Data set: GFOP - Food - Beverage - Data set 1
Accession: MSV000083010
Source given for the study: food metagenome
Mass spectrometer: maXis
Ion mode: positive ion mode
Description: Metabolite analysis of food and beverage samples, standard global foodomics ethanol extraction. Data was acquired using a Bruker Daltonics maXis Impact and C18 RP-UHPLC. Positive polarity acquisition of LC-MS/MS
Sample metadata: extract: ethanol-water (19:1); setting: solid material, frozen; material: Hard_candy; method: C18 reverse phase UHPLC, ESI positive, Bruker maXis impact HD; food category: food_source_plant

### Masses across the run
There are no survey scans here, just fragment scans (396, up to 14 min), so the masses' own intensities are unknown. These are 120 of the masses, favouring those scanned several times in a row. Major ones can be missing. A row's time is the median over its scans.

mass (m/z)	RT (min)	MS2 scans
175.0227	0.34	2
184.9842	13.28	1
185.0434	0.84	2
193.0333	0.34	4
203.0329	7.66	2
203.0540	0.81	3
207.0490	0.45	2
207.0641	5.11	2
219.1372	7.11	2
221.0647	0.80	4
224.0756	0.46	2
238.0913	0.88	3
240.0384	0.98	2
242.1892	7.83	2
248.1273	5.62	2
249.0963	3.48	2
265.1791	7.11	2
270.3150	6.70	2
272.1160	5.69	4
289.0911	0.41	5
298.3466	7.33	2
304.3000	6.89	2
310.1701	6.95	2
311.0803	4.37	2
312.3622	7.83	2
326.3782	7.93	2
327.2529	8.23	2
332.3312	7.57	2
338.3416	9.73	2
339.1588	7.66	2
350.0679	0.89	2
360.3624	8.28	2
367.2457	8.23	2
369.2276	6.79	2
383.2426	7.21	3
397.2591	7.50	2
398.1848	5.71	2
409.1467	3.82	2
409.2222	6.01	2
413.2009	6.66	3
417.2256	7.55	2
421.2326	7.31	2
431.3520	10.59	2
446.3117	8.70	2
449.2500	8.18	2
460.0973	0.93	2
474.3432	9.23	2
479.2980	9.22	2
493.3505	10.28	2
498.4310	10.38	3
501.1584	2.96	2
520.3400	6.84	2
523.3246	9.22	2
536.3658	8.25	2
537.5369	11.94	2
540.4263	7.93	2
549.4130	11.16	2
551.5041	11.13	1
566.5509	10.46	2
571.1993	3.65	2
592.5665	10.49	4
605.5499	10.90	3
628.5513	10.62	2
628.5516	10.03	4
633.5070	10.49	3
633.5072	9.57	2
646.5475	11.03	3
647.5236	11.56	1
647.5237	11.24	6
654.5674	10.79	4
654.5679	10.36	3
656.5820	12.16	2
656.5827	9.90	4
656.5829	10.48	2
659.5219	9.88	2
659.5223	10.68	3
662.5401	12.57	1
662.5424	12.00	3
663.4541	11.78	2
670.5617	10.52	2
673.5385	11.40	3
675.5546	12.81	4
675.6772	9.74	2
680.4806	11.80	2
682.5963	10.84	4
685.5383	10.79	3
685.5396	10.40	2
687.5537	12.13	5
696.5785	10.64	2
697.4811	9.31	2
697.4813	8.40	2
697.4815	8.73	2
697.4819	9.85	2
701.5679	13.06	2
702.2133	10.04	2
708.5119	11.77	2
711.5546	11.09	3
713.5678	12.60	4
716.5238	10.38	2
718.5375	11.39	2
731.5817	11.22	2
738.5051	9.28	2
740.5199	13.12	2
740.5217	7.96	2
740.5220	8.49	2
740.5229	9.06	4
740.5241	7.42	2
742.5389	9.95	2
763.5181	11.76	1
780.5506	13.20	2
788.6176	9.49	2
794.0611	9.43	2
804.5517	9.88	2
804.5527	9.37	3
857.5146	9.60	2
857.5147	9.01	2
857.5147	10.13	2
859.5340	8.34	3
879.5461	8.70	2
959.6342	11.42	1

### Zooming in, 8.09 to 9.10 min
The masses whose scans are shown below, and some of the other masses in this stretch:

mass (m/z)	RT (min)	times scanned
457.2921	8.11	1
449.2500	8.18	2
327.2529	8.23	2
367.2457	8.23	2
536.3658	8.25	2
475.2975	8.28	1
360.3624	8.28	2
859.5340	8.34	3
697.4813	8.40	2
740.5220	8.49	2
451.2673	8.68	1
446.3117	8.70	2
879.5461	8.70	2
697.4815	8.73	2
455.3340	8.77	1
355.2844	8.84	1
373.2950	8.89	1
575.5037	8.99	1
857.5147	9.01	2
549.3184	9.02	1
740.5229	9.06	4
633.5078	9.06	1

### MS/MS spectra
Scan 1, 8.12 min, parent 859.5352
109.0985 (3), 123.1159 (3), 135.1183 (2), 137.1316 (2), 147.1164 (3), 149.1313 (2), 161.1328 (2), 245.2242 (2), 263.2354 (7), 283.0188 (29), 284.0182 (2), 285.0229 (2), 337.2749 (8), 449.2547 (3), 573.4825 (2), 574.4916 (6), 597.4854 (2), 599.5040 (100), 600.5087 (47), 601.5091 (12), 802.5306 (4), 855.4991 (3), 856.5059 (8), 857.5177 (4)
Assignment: Ion formula C45H80O13P+; adduct and structure open.

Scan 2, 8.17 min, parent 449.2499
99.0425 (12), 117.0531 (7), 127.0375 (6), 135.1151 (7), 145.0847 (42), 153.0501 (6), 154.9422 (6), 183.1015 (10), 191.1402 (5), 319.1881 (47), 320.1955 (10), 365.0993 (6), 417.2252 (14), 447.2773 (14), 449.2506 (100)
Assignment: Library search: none. Formula: undetermined. Fragments with one fitting formula: 135.1151 C10H15+, 117.0531 C5H9O3+.

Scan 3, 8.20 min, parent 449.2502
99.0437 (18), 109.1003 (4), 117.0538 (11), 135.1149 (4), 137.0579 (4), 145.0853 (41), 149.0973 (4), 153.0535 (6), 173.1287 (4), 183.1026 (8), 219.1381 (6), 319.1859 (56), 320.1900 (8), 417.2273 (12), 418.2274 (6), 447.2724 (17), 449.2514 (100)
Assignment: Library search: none. Formula: undetermined. Fragments with one fitting formula: 145.0853 C7H13O3+, 135.1149 C10H15+, 117.0538 C5H9O3+, 109.1003 C8H13+, 99.0437 C5H7O2+.

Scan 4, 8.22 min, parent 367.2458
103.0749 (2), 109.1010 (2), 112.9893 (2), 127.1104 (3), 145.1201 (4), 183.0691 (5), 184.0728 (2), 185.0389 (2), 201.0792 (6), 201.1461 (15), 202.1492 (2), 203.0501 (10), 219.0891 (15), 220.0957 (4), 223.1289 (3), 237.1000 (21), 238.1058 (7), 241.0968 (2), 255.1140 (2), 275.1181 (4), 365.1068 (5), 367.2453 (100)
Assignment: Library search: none. Formula: undetermined. Fragments with one fitting formula: 109.1010 C8H13+, 103.0749 C5H11O2+.

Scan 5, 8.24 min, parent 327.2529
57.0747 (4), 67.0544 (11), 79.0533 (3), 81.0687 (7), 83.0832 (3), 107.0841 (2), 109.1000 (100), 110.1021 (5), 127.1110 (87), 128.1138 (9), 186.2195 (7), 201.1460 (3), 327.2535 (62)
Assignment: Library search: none. Tentative formulas, best first: C19H35O4+, score 0.84. Top candidate: [M+H]+ of C19H34O4. Under C19H35O4+: fragments: 127.1110 C8H15O+, 109.1000 C8H13+, 81.0687 C6H9+, 67.0544 C5H7+.

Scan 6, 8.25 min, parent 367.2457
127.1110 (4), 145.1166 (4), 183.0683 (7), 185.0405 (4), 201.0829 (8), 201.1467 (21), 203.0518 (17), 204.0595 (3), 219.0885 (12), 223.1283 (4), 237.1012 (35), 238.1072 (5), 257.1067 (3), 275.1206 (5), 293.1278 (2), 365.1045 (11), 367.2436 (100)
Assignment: Ion formula C19H36NaO5+; adduct and structure open.

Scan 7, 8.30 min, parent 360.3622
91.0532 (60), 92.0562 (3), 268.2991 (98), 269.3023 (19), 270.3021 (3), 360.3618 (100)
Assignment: [M]+ of C25H46N: Cetalkonium, CCCCCCCCCCCCCCCC[N+](C)(C)Cc1ccccc1, or an isomer much like it. Confidence 0.97.
Annotated peaks: 91.0532: C7H7+; 268.2991: C18H38N+; 360.3618: precursor

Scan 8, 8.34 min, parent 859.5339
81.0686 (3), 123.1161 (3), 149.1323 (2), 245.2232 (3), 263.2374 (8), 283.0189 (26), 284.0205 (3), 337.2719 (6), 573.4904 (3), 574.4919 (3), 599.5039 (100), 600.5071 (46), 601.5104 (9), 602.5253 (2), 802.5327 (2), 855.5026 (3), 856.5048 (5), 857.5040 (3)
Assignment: Ion formula C45H80O13P+; adduct and structure open.

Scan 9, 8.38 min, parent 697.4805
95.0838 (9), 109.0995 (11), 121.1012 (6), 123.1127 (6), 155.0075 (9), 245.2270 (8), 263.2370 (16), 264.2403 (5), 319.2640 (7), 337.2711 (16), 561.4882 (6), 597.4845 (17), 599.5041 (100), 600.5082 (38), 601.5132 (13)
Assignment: Best ion formula, uncertain: C39H70O8P+. A better scan would help confirm this.

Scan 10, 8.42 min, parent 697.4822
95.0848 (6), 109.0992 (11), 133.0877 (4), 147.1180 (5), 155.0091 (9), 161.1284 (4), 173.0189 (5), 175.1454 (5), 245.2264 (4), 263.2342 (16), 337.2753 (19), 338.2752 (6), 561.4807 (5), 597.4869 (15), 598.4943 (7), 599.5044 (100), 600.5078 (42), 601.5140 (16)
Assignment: Best ion formula, uncertain: C39H70O8P+. A better scan would help confirm this.

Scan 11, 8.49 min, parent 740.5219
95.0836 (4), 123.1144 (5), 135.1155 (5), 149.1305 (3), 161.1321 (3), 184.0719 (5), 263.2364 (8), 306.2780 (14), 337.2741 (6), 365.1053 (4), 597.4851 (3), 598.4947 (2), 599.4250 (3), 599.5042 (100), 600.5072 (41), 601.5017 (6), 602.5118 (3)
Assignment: Ion formula C41H75NO8P+; adduct and structure open.

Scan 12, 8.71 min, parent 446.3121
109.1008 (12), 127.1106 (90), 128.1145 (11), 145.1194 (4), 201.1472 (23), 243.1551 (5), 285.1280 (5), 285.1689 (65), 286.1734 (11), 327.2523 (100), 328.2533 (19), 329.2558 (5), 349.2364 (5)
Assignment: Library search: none. Tentative formulas, best first: C23H44NO7+, score 0.40. Fragments with one fitting formula: 109.1008 C8H13+.

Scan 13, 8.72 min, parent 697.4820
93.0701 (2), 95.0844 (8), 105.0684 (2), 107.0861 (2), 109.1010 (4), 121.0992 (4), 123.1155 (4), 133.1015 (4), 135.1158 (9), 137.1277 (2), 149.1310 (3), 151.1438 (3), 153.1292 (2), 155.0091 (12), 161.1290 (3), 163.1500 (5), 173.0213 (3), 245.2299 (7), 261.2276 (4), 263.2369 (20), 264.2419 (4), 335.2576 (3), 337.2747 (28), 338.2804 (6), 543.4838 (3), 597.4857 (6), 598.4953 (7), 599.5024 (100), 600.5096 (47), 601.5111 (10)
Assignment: Best ion formula, uncertain: C39H70O8P+. This ion alone may not settle the call.

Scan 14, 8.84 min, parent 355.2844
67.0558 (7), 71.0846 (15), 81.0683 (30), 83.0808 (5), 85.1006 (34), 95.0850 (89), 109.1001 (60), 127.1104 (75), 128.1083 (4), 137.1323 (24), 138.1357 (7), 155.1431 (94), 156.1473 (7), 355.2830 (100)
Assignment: Ion formula C21H39O4+; adduct and structure open. Confidence 1.00. Likely class: Glycerolipids.
Annotated peaks: 71.0846: C5H11+; 81.0683: C6H9+; 85.1006: C6H13+; 95.0850: C7H11+; 109.1001: C8H13+; 127.1104: C8H15O+; 355.2830: precursor

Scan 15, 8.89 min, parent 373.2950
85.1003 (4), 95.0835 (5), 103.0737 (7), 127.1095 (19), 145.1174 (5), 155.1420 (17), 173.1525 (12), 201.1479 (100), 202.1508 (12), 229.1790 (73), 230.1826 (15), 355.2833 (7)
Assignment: Best ion formula, uncertain: C21H41O5+.
Annotated peaks: 95.0835: C7H11+; 103.0737: C5H11O2+; 127.1095: C8H15O+; 155.1420: C10H19O+; 173.1525: C10H21O2+; 201.1479: C11H21O3+; 229.1790: C13H25O3+; 355.2833: C21H39O4+

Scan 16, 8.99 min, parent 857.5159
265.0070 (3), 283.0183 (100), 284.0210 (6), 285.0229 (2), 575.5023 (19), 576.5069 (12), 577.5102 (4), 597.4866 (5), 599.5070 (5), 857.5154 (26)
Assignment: Ion C43H79NaO13P+, likely [M+Na]+ of C43H79O13P; structure open. Confidence 0.99.

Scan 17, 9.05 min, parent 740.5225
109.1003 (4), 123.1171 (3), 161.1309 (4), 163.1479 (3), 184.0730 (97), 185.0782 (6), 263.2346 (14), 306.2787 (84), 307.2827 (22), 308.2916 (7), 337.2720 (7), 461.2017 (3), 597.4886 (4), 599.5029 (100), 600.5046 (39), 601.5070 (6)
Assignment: Ion formula C41H75NO8P+; adduct and structure open.

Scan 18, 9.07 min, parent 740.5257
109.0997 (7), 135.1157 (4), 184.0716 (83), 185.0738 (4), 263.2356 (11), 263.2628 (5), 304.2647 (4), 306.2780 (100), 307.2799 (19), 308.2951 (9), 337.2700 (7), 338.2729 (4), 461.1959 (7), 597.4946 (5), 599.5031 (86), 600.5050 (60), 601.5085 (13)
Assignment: Ion formula C41H75NO8P+; adduct and structure open. Confidence 1.00.
Annotated peaks: 109.0997: C8H13+; 135.1157: C10H15+; 184.0716: C5H15NO4P+; 263.2356: C18H31O+; 306.2780: C20H36NO+; 337.2700: C21H37O3+; 597.4946: C36H70O4P+; 600.5050: C35H71NO4P+

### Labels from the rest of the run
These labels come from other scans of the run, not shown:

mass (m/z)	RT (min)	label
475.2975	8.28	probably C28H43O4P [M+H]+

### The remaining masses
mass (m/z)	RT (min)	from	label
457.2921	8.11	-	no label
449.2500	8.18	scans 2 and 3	no label
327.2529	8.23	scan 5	no label
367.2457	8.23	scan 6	probably C19H36NaO5+
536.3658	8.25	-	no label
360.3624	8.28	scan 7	Cetalkonium or an isomer, C25H46N [M]+, usually a lab contaminant
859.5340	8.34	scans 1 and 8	probably C45H80O13P+
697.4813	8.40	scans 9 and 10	tentatively C39H70O8P+
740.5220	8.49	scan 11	probably C41H75NO8P+
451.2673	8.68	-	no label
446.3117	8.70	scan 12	no label
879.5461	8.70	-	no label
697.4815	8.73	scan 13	tentatively C39H70O8P+
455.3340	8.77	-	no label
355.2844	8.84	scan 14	C21H39O4+
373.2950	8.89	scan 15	tentatively C21H41O5+
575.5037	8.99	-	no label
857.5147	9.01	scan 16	probably C43H79O13P [M+Na]+
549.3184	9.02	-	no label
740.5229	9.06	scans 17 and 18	probably C41H75NO8P+
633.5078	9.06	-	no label